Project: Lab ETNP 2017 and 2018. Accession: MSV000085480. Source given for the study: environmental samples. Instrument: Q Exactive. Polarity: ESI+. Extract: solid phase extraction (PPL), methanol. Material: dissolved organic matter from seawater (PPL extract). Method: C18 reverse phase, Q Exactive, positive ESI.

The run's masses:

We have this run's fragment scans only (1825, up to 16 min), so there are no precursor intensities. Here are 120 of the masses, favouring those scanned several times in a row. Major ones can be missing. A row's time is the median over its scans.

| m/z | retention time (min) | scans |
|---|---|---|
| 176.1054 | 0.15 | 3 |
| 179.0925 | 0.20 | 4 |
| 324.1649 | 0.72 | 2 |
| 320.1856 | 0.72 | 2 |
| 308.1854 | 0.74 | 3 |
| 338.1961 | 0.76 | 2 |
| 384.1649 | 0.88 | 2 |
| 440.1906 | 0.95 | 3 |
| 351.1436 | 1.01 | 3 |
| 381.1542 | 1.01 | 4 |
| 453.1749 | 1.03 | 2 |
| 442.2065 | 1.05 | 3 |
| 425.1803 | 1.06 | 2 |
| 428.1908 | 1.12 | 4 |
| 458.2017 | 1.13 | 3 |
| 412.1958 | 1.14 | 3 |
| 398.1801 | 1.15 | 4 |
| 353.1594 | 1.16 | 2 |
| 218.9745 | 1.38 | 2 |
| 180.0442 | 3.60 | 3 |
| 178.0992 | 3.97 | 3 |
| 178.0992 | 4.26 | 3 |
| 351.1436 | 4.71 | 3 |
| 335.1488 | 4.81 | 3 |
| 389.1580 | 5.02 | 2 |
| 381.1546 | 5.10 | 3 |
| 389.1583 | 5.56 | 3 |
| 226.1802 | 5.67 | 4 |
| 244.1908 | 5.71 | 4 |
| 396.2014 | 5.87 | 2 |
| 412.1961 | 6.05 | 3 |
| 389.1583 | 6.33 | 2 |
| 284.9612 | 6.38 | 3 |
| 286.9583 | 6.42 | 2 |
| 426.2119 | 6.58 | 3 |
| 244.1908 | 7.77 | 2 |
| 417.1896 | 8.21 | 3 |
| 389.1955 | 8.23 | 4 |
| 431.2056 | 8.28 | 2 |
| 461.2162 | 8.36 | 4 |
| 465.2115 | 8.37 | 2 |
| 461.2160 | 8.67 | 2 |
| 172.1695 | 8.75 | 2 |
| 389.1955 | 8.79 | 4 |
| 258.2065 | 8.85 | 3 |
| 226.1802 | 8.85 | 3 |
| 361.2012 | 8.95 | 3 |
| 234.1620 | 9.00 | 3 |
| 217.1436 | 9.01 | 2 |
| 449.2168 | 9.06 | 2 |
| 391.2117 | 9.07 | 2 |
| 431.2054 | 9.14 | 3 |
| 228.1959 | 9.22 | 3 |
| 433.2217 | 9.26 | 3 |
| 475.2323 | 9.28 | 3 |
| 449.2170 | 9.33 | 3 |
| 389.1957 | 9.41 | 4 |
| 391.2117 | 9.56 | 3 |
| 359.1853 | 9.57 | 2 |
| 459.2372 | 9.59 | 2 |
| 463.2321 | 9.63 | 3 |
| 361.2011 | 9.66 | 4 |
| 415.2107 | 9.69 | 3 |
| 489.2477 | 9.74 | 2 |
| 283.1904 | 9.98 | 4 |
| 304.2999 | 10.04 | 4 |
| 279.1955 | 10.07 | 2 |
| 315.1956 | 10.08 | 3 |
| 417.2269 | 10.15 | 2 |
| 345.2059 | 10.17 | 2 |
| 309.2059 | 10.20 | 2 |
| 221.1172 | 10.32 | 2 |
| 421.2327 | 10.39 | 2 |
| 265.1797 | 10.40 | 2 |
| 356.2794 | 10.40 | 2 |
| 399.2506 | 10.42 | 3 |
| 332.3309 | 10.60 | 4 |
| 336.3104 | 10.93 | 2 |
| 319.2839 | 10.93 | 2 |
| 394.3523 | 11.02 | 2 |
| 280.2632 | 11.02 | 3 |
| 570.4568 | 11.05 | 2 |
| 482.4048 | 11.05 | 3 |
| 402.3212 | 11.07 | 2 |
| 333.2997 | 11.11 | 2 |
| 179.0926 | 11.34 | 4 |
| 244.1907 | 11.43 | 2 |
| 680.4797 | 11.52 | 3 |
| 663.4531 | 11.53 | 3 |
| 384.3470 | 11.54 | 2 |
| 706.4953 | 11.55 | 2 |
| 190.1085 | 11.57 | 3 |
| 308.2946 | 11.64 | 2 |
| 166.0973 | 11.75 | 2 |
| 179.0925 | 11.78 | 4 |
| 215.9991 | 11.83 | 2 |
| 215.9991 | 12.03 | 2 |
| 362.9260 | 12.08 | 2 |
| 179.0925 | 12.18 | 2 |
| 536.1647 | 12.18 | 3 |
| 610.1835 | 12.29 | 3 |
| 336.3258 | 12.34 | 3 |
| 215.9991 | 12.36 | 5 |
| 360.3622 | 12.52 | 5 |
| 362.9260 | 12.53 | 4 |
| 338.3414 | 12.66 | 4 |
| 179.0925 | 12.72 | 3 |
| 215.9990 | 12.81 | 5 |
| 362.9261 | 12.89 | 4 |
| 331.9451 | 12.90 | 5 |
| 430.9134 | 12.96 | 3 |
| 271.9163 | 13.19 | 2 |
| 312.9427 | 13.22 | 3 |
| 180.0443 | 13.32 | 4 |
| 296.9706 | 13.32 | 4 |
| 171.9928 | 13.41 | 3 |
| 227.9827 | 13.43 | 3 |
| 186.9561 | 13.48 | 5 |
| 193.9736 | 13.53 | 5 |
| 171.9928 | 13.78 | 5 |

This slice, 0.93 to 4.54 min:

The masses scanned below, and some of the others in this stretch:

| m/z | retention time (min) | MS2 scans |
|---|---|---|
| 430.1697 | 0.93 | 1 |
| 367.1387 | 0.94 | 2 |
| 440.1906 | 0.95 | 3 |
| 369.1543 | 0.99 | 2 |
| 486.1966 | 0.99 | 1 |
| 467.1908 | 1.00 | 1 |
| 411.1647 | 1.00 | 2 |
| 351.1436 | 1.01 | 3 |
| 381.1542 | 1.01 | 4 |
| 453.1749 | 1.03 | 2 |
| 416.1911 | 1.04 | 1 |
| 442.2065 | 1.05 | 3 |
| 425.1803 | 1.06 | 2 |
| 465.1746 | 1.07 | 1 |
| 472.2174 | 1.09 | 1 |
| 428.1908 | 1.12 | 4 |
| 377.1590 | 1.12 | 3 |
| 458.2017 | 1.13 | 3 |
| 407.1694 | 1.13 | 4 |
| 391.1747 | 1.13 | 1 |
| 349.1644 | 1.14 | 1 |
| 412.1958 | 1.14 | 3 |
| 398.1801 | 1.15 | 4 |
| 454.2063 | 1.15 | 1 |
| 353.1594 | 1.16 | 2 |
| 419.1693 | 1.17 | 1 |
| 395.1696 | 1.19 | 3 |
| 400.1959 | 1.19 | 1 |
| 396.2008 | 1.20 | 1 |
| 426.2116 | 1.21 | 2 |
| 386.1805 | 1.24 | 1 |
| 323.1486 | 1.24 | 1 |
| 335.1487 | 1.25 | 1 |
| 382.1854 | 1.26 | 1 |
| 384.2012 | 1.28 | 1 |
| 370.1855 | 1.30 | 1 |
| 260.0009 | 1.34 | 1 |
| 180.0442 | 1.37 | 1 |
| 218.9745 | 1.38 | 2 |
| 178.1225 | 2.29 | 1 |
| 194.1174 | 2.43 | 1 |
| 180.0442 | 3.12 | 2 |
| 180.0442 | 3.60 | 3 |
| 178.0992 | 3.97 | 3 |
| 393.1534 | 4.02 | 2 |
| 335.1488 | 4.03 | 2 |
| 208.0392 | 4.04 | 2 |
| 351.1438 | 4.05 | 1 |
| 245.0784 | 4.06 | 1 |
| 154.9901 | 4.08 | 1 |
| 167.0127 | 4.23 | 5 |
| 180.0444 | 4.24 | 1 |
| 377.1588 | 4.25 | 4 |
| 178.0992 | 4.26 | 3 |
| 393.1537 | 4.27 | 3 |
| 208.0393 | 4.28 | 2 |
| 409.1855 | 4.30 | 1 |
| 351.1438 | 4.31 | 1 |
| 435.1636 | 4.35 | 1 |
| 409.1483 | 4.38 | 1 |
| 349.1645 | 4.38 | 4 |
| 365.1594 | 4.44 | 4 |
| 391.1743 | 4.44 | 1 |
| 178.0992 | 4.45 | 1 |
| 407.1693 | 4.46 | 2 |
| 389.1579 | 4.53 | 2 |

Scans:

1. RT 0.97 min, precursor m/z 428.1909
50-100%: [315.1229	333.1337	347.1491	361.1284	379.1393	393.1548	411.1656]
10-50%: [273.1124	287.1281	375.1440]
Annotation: Likely formula C20H26O9 ([M+NH4]+, ion C20H30NO9+).
Peak formulas, by exact mass: 411.1656 C20H27O9+ (loss of NH3) | 393.1548 C20H25O8+ (loss of H2O + NH3) | 379.1393 C19H23O8+ | 375.1440 C20H23O7+ (loss of 2 H2O + NH3) | 361.1284 C19H21O7+ | 347.1491 C19H23O6+ | 333.1337 C18H21O6+ | 315.1229 C18H19O5+ | 287.1281 C17H19O4+

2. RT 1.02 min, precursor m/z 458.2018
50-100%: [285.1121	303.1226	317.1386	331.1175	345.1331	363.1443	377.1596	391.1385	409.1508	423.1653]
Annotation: Likely formula C21H28O10 ([M+NH4]+, ion C21H32NO10+).
Peak formulas, by exact mass: 423.1653 C21H27O9+ (loss of H2O + NH3) | 409.1508 C20H25O9+ | 391.1385 C20H23O8+ | 377.1596 C20H25O7+ | 363.1443 C19H23O7+ | 345.1331 C19H21O6+ | 331.1175 C18H19O6+ | 317.1386 C18H21O5+

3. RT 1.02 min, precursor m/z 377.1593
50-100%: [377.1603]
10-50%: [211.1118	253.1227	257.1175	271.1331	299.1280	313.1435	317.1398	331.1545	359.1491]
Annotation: The ion is C20H25O7+.
Peak formulas, by exact mass: 377.1603 precursor | 359.1491 C20H23O6+ (loss of H2O) | 331.1545 C19H23O5+ (loss of CH2O2) | 313.1435 C19H21O4+ (loss of CH2O2 + H2O) | 299.1280 C18H19O4+ (loss of C2H6O3) | 271.1331 C17H19O3+ (loss of C3H6O4) | 257.1175 C16H17O3+ (loss of C4H8O4) | 253.1227 C17H17O2+ (loss of C3H8O5) | 211.1118 C15H15O+ (loss of C5H10O6)

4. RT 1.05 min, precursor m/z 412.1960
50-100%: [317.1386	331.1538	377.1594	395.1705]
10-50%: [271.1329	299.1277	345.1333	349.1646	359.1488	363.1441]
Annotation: Likely formula C20H26O8 ([M+NH4]+, ion C20H30NO8+).
Peak formulas, by exact mass: 395.1705 C20H27O8+ (loss of NH3) | 377.1594 C20H25O7+ (loss of H2O + NH3) | 363.1441 C19H23O7+ | 359.1488 C20H23O6+ (loss of 2 H2O + NH3) | 349.1646 C19H25O6+ (loss of CH5NO2) | 345.1333 C19H21O6+ | 331.1538 C19H23O5+ | 317.1386 C18H21O5+ | 299.1277 C18H19O4+ | 271.1329 C17H19O3+

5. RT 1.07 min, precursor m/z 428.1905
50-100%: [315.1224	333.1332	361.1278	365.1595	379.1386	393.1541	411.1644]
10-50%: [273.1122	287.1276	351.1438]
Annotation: Likely formula C20H26O9 ([M+NH4]+, ion C20H30NO9+).
Peak formulas, by exact mass: 411.1644 C20H27O9+ (loss of NH3) | 393.1541 C20H25O8+ (loss of H2O + NH3) | 379.1386 C19H23O8+ | 365.1595 C19H25O7+ (loss of CH5NO2) | 361.1278 C19H21O7+ | 351.1438 C18H23O7+ (loss of C2H7NO2) | 333.1332 C18H21O6+ | 315.1224 C18H19O5+ | 287.1276 C17H19O4+

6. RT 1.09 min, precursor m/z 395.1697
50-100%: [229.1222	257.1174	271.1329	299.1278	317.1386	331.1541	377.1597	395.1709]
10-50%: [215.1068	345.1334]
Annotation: The ion is C20H27O8+.
Peak formulas, by exact mass: 395.1709 precursor | 377.1597 C20H25O7+ (loss of H2O) | 345.1334 C19H21O6+ | 331.1541 C19H23O5+ (loss of CH2O2 + H2O) | 317.1386 C18H21O5+ (loss of C2H6O3) | 299.1278 C18H19O4+ | 271.1329 C17H19O3+ (loss of C3H8O5) | 257.1174 C16H17O3+ (loss of C4H10O5) | 229.1222 C15H17O2+ (loss of C5H10O6) | 215.1068 C14H15O2+ (loss of C6H12O6)

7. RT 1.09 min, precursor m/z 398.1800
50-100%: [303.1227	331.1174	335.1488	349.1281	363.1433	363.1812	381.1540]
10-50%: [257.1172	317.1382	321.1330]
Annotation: Likely formula C19H24O8 ([M+NH4]+, ion C19H28NO8+).
Peak formulas, by exact mass: 381.1540 C19H25O8+ (loss of NH3) | 363.1433 C19H23O7+ (loss of H2O + NH3) | 349.1281 C18H21O7+ | 335.1488 C18H23O6+ (loss of CH5NO2) | 331.1174 C18H19O6+ | 321.1330 C17H21O6+ (loss of C2H7NO2) | 317.1382 C18H21O5+ | 303.1227 C17H19O5+ | 257.1172 C16H17O3+

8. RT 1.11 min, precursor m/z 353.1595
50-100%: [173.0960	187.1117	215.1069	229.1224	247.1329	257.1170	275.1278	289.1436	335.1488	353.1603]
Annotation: Likely formula C18H24O7 ([M+H]+, ion C18H25O7+).
Peak formulas, by exact mass: 353.1603 precursor | 335.1488 C18H23O6+ (loss of H2O) | 289.1436 C17H21O4+ (loss of CH2O2 + H2O) | 275.1278 C16H19O4+ (loss of C2H6O3) | 257.1170 C16H17O3+ | 247.1329 C15H19O3+ (loss of C3H6O4) | 229.1224 C15H17O2+ (loss of C3H8O5) | 215.1069 C14H15O2+ (loss of C4H10O5) | 187.1117 C13H15O+ (loss of C5H10O6) | 173.0960 C12H13O+ (loss of C6H12O6)

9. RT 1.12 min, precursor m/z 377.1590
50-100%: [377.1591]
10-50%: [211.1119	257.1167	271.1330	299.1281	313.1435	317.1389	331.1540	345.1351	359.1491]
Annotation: The ion is C20H25O7+.
Peak formulas, by exact mass: 377.1591 precursor | 359.1491 C20H23O6+ (loss of H2O) | 331.1540 C19H23O5+ (loss of CH2O2) | 317.1389 C18H21O5+ (loss of C2H4O2) | 313.1435 C19H21O4+ (loss of CH2O2 + H2O) | 299.1281 C18H19O4+ (loss of C2H6O3) | 271.1330 C17H19O3+ (loss of C3H6O4) | 257.1167 C16H17O3+ (loss of C4H8O4) | 211.1119 C15H15O+ (loss of C5H10O6)

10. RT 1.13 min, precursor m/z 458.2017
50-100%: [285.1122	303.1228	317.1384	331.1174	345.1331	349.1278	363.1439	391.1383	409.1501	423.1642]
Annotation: Likely formula C21H28O10 ([M+NH4]+, ion C21H32NO10+).
Peak formulas, by exact mass: 423.1642 C21H27O9+ (loss of H2O + NH3) | 409.1501 C20H25O9+ | 391.1383 C20H23O8+ | 363.1439 C19H23O7+ | 349.1278 C18H21O7+ | 345.1331 C19H21O6+ | 331.1174 C18H19O6+ | 317.1384 C18H21O5+

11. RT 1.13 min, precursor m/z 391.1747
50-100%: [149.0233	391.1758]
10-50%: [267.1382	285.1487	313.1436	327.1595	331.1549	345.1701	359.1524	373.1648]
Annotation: The ion is C21H27O7+.
Peak formulas, by exact mass: 391.1758 precursor | 373.1648 C21H25O6+ (loss of H2O) | 345.1701 C20H25O5+ (loss of CH2O2) | 331.1549 C19H23O5+ (loss of C2H4O2) | 327.1595 C20H23O4+ (loss of CH2O2 + H2O) | 313.1436 C19H21O4+ (loss of C2H6O3) | 285.1487 C18H21O3+ (loss of C3H6O4) | 267.1382 C18H19O2+ (loss of C3H8O5) | 149.0233 C8H5O3+

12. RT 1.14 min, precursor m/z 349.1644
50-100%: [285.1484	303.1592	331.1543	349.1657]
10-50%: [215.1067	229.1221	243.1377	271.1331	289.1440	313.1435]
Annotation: The ion is C19H25O6+.
Peak formulas, by exact mass: 349.1657 precursor | 331.1543 C19H23O5+ (loss of H2O) | 313.1435 C19H21O4+ (loss of 2 H2O) | 303.1592 C18H23O4+ (loss of CH2O2) | 289.1440 C17H21O4+ (loss of C2H4O2) | 285.1484 C18H21O3+ (loss of CH2O2 + H2O) | 271.1331 C17H19O3+ (loss of C2H6O3) | 243.1377 C16H19O2+ (loss of C3H6O4) | 229.1221 C15H17O2+ (loss of C4H8O4) | 215.1067 C14H15O2+ (loss of C5H10O4)

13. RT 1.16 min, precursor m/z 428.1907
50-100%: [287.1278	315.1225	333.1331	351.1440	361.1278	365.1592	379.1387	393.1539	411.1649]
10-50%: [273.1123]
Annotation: Likely formula C20H26O9 ([M+NH4]+, ion C20H30NO9+).
Peak formulas, by exact mass: 411.1649 C20H27O9+ (loss of NH3) | 393.1539 C20H25O8+ (loss of H2O + NH3) | 379.1387 C19H23O8+ | 365.1592 C19H25O7+ (loss of CH5NO2) | 361.1278 C19H21O7+ | 351.1440 C18H23O7+ (loss of C2H7NO2) | 333.1331 C18H21O6+ | 315.1225 C18H19O5+ | 287.1278 C17H19O4+

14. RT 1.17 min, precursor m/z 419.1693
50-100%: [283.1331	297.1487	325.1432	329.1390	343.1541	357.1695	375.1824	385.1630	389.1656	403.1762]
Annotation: Reads as calcium adduct ion (CaC16H31N2O8+).

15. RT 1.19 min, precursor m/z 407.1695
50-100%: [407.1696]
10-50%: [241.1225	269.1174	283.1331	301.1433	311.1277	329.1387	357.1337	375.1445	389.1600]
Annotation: The ion is C21H27O8+.
Peak formulas, by exact mass: 407.1696 precursor | 389.1600 C21H25O7+ (loss of H2O) | 375.1445 C20H23O7+ (loss of CH4O) | 357.1337 C20H21O6+ | 329.1387 C19H21O5+ (loss of C2H6O3) | 311.1277 C19H19O4+ | 301.1433 C18H21O4+ (loss of C3H6O4) | 283.1331 C18H19O3+ (loss of C3H8O5) | 269.1174 C17H17O3+ (loss of C4H10O5) | 241.1225 C16H17O2+ (loss of C5H10O6)

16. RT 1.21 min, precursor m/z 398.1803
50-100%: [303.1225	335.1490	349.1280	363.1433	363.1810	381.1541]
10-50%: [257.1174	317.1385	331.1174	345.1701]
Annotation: Likely formula C19H24O8 ([M+NH4]+, ion C19H28NO8+).
Peak formulas, by exact mass: 381.1541 C19H25O8+ (loss of NH3) | 363.1433 C19H23O7+ (loss of H2O + NH3) | 349.1280 C18H21O7+ | 335.1490 C18H23O6+ (loss of CH5NO2) | 331.1174 C18H19O6+ | 317.1385 C18H21O5+ | 303.1225 C17H19O5+ | 257.1174 C16H17O3+

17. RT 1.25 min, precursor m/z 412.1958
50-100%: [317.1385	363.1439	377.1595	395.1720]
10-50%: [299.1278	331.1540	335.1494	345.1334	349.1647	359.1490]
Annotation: Likely formula C20H26O8 ([M+NH4]+, ion C20H30NO8+).
Peak formulas, by exact mass: 377.1595 C20H25O7+ (loss of H2O + NH3) | 363.1439 C19H23O7+ | 359.1490 C20H23O6+ (loss of 2 H2O + NH3) | 349.1647 C19H25O6+ (loss of CH5NO2) | 345.1334 C19H21O6+ | 335.1494 C18H23O6+ (loss of C2H7NO2) | 331.1540 C19H23O5+ | 317.1385 C18H21O5+ | 299.1278 C18H19O4+

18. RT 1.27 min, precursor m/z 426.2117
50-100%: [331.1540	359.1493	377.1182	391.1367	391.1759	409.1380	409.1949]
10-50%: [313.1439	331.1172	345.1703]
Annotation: Likely formula C21H28O8 ([M+NH4]+, ion C21H32NO8+).
Peak formulas, by exact mass: 391.1759 C21H27O7+ (loss of H2O + NH3) | 359.1493 C20H23O6+ | 345.1703 C20H25O5+ | 331.1540 C19H23O5+ | 331.1172 C18H19O6+ | 313.1439 C19H21O4+

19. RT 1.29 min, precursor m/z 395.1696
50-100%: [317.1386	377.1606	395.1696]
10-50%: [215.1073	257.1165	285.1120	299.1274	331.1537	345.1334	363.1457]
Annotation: Likely formula C20H26O8 ([M+H]+, ion C20H27O8+).
Peak formulas, by exact mass: 395.1696 precursor | 377.1606 C20H25O7+ (loss of H2O) | 345.1334 C19H21O6+ | 331.1537 C19H23O5+ (loss of CH2O2 + H2O) | 317.1386 C18H21O5+ (loss of C2H6O3) | 299.1274 C18H19O4+ | 285.1120 C17H17O4+ | 257.1165 C16H17O3+ (loss of C4H10O5) | 215.1073 C14H15O2+ (loss of C6H12O6)

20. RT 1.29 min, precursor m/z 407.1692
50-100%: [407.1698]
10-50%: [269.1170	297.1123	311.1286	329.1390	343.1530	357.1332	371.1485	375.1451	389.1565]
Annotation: Likely formula C21H26O8 ([M+H]+, ion C21H27O8+).
Peak formulas, by exact mass: 407.1698 precursor | 375.1451 C20H23O7+ (loss of CH4O) | 371.1485 C21H23O6+ (loss of 2 H2O) | 357.1332 C20H21O6+ | 343.1530 C20H23O5+ (loss of CH2O2 + H2O) | 329.1390 C19H21O5+ (loss of C2H6O3) | 311.1286 C19H19O4+ | 297.1123 C18H17O4+ | 269.1170 C17H17O3+ (loss of C4H10O5)
Structure candidates for C21H26O8 [M+H]+, most likely first: Ailantinol A, COC(=O)C(C)C1CC(=O)OC2CC3C(C)=CC(=O)C(O)C3(C)C3C(=O)OCC213: 0.06 | COC(=O)CC1C(C)C(=O)OC2CC3C(C)=CC(=O)C(O)C3(C)C3C(=O)OCC213: 0.05 | COC(=O)C(C)=C1CCC23C4CC(C(C)(C)C)C25C(OC(=O)C5O)OC13C(=O)O4: 0.04 | not listed: 0.85

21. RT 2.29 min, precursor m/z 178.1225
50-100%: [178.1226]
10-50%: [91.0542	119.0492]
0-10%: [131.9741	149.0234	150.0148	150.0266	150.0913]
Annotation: The ion is C11H16NO+.
Peak formulas, by exact mass: 178.1226 precursor | 119.0492 C8H7O+ (loss of C3H9N) | 91.0542 C7H7+ (loss of C4H9NO)
Structure candidates for C11H16NO [M]+, most likely first: trimethyl(phenacyl)azanium, C[N+](C)(C)CC(=O)c1ccccc1: 0.31 | not listed: 0.69

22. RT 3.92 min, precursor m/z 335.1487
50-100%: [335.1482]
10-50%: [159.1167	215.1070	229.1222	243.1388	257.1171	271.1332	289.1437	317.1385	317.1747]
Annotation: The ion is C18H23O6+.
Peak formulas, by exact mass: 335.1482 precursor | 317.1385 C18H21O5+ (loss of H2O) | 289.1437 C17H21O4+ (loss of CH2O2) | 271.1332 C17H19O3+ (loss of CH2O2 + H2O) | 257.1171 C16H17O3+ (loss of C2H6O3) | 243.1388 C16H19O2+ (loss of C2H4O4) | 229.1222 C15H17O2+ (loss of C3H6O4) | 215.1070 C14H15O2+ (loss of C4H8O4) | 159.1167 C12H15+ (loss of C6H8O6)

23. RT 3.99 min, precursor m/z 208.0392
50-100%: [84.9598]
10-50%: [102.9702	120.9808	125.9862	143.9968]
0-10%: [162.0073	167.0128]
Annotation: Reads as calcium adduct ion (CaC7H10N3O2+).

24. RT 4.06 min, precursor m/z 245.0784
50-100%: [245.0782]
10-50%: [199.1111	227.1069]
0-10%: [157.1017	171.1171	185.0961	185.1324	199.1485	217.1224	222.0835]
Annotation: Tentative composition C12H14NaO4+. This spectrum alone may not be enough to confirm it.

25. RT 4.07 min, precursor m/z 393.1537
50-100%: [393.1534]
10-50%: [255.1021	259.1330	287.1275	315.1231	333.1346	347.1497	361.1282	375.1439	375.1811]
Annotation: Likely formula C20H24O8 ([M+H]+, ion C20H25O8+).
Peak formulas, by exact mass: 393.1534 precursor | 375.1439 C20H23O7+ (loss of H2O) | 361.1282 C19H21O7+ (loss of CH4O) | 347.1497 C19H23O6+ (loss of CH2O2) | 333.1346 C18H21O6+ (loss of C2H4O2) | 315.1231 C18H19O5+ (loss of C2H6O3) | 287.1275 C17H19O4+ (loss of C3H6O4) | 259.1330 C16H19O3+ (loss of C4H6O5) | 255.1021 C16H15O3+ (loss of C4H10O5)

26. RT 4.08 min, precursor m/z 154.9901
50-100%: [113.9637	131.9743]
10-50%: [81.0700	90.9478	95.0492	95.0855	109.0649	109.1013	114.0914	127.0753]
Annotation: Reads as iron adduct ion (FeC4H7N2O+).

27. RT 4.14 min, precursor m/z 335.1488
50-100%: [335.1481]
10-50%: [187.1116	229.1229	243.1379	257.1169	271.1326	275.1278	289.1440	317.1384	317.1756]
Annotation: The ion is C18H23O6+.
Peak formulas, by exact mass: 335.1481 precursor | 317.1384 C18H21O5+ (loss of H2O) | 289.1440 C17H21O4+ (loss of CH2O2) | 275.1278 C16H19O4+ (loss of C2H4O2) | 271.1326 C17H19O3+ (loss of CH2O2 + H2O) | 257.1169 C16H17O3+ (loss of C2H6O3) | 243.1379 C16H19O2+ (loss of C2H4O4) | 229.1229 C15H17O2+ (loss of C3H6O4) | 187.1116 C13H15O+ (loss of C5H8O5)

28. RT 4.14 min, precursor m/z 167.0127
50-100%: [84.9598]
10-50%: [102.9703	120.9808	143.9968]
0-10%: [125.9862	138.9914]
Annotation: Likely inorganic or metal-containing ion.

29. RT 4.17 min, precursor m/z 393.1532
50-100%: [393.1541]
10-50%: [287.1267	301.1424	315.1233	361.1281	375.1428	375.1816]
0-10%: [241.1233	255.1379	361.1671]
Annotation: Tentative composition C20H25O8+.
Peak formulas, by exact mass: 393.1541 precursor | 375.1428 C20H23O7+ (loss of H2O) | 361.1281 C19H21O7+ (loss of CH4O) | 315.1233 C18H19O5+ (loss of C2H6O3) | 301.1424 C18H21O4+ (loss of C2H4O4) | 287.1267 C17H19O4+ (loss of C3H6O4) | 255.1379 C17H19O2+ (loss of C3H6O6) | 241.1233 C16H17O2+ (loss of C4H8O6)

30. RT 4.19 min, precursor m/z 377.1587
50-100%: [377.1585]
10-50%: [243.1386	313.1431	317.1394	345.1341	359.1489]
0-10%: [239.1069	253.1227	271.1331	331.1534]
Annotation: The ion is C20H25O7+.
Peak formulas, by exact mass: 377.1585 precursor | 359.1489 C20H23O6+ (loss of H2O) | 345.1341 C19H21O6+ (loss of CH4O) | 331.1534 C19H23O5+ (loss of CH2O2) | 317.1394 C18H21O5+ (loss of C2H4O2) | 313.1431 C19H21O4+ (loss of CH2O2 + H2O) | 271.1331 C17H19O3+ (loss of C3H6O4) | 253.1227 C17H17O2+ (loss of C3H8O5) | 243.1386 C16H19O2+ (loss of C4H6O5) | 239.1069 C16H15O2+ (loss of C4H10O5)

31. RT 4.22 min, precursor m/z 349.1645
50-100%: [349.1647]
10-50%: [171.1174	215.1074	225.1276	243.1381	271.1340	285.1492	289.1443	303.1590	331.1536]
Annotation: The ion is C19H25O6+.
Peak formulas, by exact mass: 349.1647 precursor | 331.1536 C19H23O5+ (loss of H2O) | 303.1590 C18H23O4+ (loss of CH2O2) | 289.1443 C17H21O4+ (loss of C2H4O2) | 285.1492 C18H21O3+ (loss of CH2O2 + H2O) | 271.1340 C17H19O3+ (loss of C2H6O3) | 243.1381 C16H19O2+ (loss of C3H6O4) | 225.1276 C16H17O+ (loss of C3H8O5) | 215.1074 C14H15O2+ (loss of C5H10O4) | 171.1174 C13H15+ (loss of C6H10O6)

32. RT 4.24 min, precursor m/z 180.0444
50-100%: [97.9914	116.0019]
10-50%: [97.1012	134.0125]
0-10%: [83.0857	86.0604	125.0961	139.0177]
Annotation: Reads as calcium adduct ion (CaC6H10N3O+).

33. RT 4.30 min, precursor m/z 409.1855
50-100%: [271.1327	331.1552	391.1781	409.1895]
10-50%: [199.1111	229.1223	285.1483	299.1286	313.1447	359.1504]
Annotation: Likely formula C21H28O8 ([M+H]+, ion C21H29O8+).
Peak formulas, by exact mass: 409.1895 precursor | 359.1504 C20H23O6+ | 331.1552 C19H23O5+ (loss of C2H6O3) | 313.1447 C19H21O4+ | 299.1286 C18H19O4+ | 285.1483 C18H21O3+ (loss of C3H8O5) | 271.1327 C17H19O3+ (loss of C4H10O5) | 229.1223 C15H17O2+ (loss of C6H12O6) | 199.1111 C14H15O+
Structure candidates for C21H28O8 [M+H]+, most likely first: COC1=CC(=O)C2CC3OC(=O)CC4C(C)(O)C(OC)C(O)C(C2(C)C1=O)C34C: 0.08 | Abyssomicin P, COC1C2C(O)C3(C)OC45C(=C(O)C(C)CC(C)(O)C(=O)C14)C(=O)OC25CC3C: 0.03 | not listed: 0.89

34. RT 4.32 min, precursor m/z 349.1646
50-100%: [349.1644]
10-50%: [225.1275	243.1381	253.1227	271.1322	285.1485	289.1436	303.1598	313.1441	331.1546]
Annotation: The ion is C19H25O6+.
Peak formulas, by exact mass: 349.1644 precursor | 331.1546 C19H23O5+ (loss of H2O) | 313.1441 C19H21O4+ (loss of 2 H2O) | 303.1598 C18H23O4+ (loss of CH2O2) | 289.1436 C17H21O4+ (loss of C2H4O2) | 285.1485 C18H21O3+ (loss of CH2O2 + H2O) | 271.1322 C17H19O3+ (loss of C2H6O3) | 253.1227 C17H17O2+ | 243.1381 C16H19O2+ (loss of C3H6O4) | 225.1275 C16H17O+ (loss of C3H8O5)

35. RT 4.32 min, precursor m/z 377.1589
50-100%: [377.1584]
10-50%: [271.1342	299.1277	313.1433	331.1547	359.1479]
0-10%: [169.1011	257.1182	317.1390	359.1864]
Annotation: The ion is C20H25O7+.
Peak formulas, by exact mass: 377.1584 precursor | 359.1479 C20H23O6+ (loss of H2O) | 331.1547 C19H23O5+ (loss of CH2O2) | 317.1390 C18H21O5+ (loss of C2H4O2) | 313.1433 C19H21O4+ (loss of CH2O2 + H2O) | 299.1277 C18H19O4+ (loss of C2H6O3) | 257.1182 C16H17O3+ (loss of C4H8O4) | 169.1011 C13H13+

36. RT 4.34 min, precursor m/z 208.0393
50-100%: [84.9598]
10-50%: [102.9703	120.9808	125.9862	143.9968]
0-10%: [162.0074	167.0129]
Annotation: Reads as calcium adduct ion (CaC7H10N3O2+).

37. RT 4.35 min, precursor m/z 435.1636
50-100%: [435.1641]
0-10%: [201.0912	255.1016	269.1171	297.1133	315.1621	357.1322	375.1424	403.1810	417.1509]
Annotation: Tentative composition C22H27O9+. A better scan would help confirm this.
Peak formulas, by exact mass: 435.1641 precursor | 375.1424 C20H23O7+ (loss of C2H4O2) | 357.1322 C20H21O6+ (loss of C2H6O3) | 297.1133 C18H17O4+ (loss of C4H10O5) | 269.1171 C17H17O3+ (loss of C5H10O6) | 255.1016 C16H15O3+ (loss of C6H12O6) | 201.0912 C13H13O2+

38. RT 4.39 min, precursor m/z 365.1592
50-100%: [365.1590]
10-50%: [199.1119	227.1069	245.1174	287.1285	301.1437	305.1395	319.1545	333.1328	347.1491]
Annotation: Likely formula C19H24O7 ([M+H]+, ion C19H25O7+).
Peak formulas, by exact mass: 365.1590 precursor | 347.1491 C19H23O6+ (loss of H2O) | 333.1328 C18H21O6+ (loss of CH4O) | 319.1545 C18H23O5+ (loss of CH2O2) | 305.1395 C17H21O5+ (loss of C2H4O2) | 301.1437 C18H21O4+ (loss of CH2O2 + H2O) | 287.1285 C17H19O4+ (loss of C2H6O3) | 245.1174 C15H17O3+ (loss of C4H8O4) | 227.1069 C15H15O2+ (loss of C4H10O5) | 199.1119 C14H15O+ (loss of C5H10O6)

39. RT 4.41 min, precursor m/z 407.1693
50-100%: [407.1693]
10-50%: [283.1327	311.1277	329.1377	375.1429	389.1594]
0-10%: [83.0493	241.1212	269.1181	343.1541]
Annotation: Likely formula C21H26O8 ([M+H]+, ion C21H27O8+).
Peak formulas, by exact mass: 407.1693 precursor | 389.1594 C21H25O7+ (loss of H2O) | 375.1429 C20H23O7+ (loss of CH4O) | 343.1541 C20H23O5+ (loss of CH2O2 + H2O) | 329.1377 C19H21O5+ (loss of C2H6O3) | 311.1277 C19H19O4+ | 283.1327 C18H19O3+ (loss of C3H8O5) | 269.1181 C17H17O3+ (loss of C4H10O5) | 241.1212 C16H17O2+ (loss of C5H10O6) | 83.0493 C5H7O+
Structure candidates for C21H26O8 [M+H]+, most likely first: Ailantinol A, COC(=O)C(C)C1CC(=O)OC2CC3C(C)=CC(=O)C(O)C3(C)C3C(=O)OCC213: 0.19 | COC(=O)CC1C(C)C(=O)OC2CC3C(C)=CC(=O)C(O)C3(C)C3C(=O)OCC213: 0.05 | C=C1C(O)C2(O)OCC34C(CC5C(C)=CC(=O)C(O)C5(C)C23)OC(=O)C(OC)C14: 0.04 | not listed: 0.72

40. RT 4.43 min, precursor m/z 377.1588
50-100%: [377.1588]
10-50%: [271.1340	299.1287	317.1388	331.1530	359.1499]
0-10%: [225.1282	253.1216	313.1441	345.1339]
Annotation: The ion is C20H25O7+.
Peak formulas, by exact mass: 377.1588 precursor | 359.1499 C20H23O6+ (loss of H2O) | 345.1339 C19H21O6+ (loss of CH4O) | 331.1530 C19H23O5+ (loss of CH2O2) | 317.1388 C18H21O5+ (loss of C2H4O2) | 313.1441 C19H21O4+ (loss of CH2O2 + H2O) | 299.1287 C18H19O4+ (loss of C2H6O3) | 253.1216 C17H17O2+ (loss of C3H8O5) | 225.1282 C16H17O+ (loss of C4H8O6)

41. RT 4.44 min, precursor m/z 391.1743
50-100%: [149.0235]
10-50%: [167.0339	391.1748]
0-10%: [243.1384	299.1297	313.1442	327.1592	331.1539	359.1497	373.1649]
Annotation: Level 4: C21H27O7+.
Peak formulas, by exact mass: 391.1748 precursor | 373.1649 C21H25O6+ (loss of H2O) | 167.0339 C8H7O4+ | 149.0235 C8H5O3+

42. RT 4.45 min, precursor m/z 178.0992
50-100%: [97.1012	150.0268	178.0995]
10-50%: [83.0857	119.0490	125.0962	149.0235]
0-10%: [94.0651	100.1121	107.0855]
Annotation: The ion is C8H17ClNO+.
Peak formulas, by exact mass: 178.0995 precursor | 100.1121 C6H14N+ (loss of C2H3ClO) | 97.1012 C7H13+ (loss of CH4ClNO) | 83.0857 C6H11+ (loss of C2H6ClNO)

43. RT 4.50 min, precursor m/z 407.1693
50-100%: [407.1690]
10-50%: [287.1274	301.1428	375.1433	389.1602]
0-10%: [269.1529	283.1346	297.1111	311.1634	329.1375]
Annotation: The ion is C21H27O8+.
Peak formulas, by exact mass: 407.1690 precursor | 389.1602 C21H25O7+ (loss of H2O) | 375.1433 C20H23O7+ (loss of CH4O) | 329.1375 C19H21O5+ (loss of C2H6O3) | 311.1634 C20H23O3+ (loss of CH4O5) | 301.1428 C18H21O4+ (loss of C3H6O4) | 297.1111 C18H17O4+ | 287.1274 C17H19O4+ (loss of C4H8O4) | 269.1529 C18H21O2+ (loss of C3H6O6)
Structure candidates for C21H26O8 [M+H]+, most likely first: Ailantinol A, COC(=O)C(C)C1CC(=O)OC2CC3C(C)=CC(=O)C(O)C3(C)C3C(=O)OCC213: 0.06 | COC(=O)CC1C(C)C(=O)OC2CC3C(C)=CC(=O)C(O)C3(C)C3C(=O)OCC213: 0.06 | not listed: 0.88

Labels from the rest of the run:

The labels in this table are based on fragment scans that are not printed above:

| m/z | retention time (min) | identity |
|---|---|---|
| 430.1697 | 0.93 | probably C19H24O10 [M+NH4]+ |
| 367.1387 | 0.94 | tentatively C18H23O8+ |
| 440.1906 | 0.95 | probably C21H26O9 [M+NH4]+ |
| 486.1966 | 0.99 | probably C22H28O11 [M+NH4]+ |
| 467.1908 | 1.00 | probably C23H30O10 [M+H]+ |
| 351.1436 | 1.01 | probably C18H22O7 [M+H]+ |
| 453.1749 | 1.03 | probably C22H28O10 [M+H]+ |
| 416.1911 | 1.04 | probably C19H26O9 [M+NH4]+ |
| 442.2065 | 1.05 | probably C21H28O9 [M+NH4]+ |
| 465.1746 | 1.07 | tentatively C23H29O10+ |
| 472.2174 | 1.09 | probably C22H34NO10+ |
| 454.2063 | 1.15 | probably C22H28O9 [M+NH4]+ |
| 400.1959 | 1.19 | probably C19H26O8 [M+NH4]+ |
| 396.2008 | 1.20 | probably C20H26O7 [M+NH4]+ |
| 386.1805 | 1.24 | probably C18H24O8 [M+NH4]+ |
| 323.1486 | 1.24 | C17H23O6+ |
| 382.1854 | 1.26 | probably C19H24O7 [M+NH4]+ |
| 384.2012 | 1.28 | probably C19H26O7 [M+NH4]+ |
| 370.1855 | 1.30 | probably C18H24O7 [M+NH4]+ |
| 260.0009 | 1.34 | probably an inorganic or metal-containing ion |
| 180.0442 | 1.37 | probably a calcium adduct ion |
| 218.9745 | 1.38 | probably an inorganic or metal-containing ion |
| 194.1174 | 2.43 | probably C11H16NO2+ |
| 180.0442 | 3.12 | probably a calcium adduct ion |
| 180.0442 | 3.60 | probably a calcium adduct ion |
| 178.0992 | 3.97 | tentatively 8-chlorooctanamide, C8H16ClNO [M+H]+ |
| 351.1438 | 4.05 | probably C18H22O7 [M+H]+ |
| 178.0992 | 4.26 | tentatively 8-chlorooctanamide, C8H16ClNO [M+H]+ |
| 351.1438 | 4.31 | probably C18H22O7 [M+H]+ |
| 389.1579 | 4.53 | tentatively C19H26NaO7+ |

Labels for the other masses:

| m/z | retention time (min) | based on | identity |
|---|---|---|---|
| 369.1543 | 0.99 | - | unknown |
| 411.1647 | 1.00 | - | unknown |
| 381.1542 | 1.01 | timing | probably [M+H-H2O]+ of the molecule that gives 416.1911 (C19H26O9) |
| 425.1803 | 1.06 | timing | probably [M+H]+ of the molecule that gives 442.2065 (C21H28O9) |
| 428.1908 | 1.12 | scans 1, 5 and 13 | probably C20H26O9 [M+NH4]+ |
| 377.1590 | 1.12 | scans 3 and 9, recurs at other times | C20H25O7+ (perhaps background, or a peak's tail) |
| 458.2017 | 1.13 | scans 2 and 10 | probably C21H28O10 [M+NH4]+ |
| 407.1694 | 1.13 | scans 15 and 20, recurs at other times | probably C21H26O8 [M+H]+ (perhaps background, or a peak's tail) |
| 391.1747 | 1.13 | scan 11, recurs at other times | C21H27O7+ (perhaps background, or a peak's tail) |
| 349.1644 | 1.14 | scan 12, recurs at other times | C19H25O6+ (perhaps background, or a peak's tail) |
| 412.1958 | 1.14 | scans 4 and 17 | probably C20H26O8 [M+NH4]+ |
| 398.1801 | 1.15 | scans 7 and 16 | probably C19H24O8 [M+NH4]+ |
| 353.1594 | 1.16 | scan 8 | probably C18H24O7 [M+H]+ |
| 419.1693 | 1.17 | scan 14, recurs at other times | probably a calcium adduct ion (perhaps background, or a peak's tail) |
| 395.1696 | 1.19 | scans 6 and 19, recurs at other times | probably C20H26O8 [M+H]+ (perhaps background, or a peak's tail) |
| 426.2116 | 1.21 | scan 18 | probably C21H28O8 [M+NH4]+ |
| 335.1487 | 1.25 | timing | probably [M+H-H2O]+ of the molecule that gives 370.1855 (C18H24O7) |
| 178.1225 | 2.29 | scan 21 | C11H16NO+ |
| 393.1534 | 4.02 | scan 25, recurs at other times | probably C20H24O8 [M+H]+ (perhaps background, or a peak's tail) |
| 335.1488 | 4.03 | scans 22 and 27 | C18H23O6+ |
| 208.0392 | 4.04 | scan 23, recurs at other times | probably a calcium adduct ion (perhaps background, or a peak's tail) |
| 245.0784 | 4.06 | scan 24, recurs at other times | tentatively C12H14NaO4+ (perhaps background, or a peak's tail) |
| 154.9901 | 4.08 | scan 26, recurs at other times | probably an iron adduct ion (perhaps background, or a peak's tail) |
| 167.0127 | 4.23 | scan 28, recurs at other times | probably an inorganic or metal-containing ion (perhaps background, or a peak's tail) |
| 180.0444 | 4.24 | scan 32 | probably a calcium adduct ion |
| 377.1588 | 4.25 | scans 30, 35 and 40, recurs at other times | C20H25O7+ (perhaps background, or a peak's tail) |
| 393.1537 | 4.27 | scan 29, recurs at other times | tentatively C20H25O8+ (perhaps background, or a peak's tail) |
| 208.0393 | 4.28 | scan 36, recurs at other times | probably a calcium adduct ion (perhaps background, or a peak's tail) |
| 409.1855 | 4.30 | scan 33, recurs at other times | probably C21H28O8 [M+H]+ (perhaps background, or a peak's tail) |
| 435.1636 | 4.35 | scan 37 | tentatively C22H27O9+ |
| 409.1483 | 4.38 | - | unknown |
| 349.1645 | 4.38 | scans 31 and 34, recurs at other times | C19H25O6+ (perhaps background, or a peak's tail) |
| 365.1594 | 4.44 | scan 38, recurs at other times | probably C19H24O7 [M+H]+ (perhaps background, or a peak's tail) |
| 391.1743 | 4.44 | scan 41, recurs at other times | C21H27O7+ (perhaps background, or a peak's tail) |
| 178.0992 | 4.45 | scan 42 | C8H17ClNO+ |
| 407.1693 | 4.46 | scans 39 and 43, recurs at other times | probably C21H26O8 [M+H]+ (perhaps background, or a peak's tail) |

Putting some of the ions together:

- At 1.04 min, 2 masses probably come from one molecule, C19H26O9: 416.1911 [M+NH4]+ and 381.1542 [M+H-H2O]+.
- At 1.05 min, 2 masses probably come from one molecule, C21H28O9: 442.2065 [M+NH4]+ and 425.1803 [M+H]+.
- At 1.30 min, 2 masses probably come from one molecule, C18H24O7: 370.1855 [M+NH4]+ and 335.1487 [M+H-H2O]+.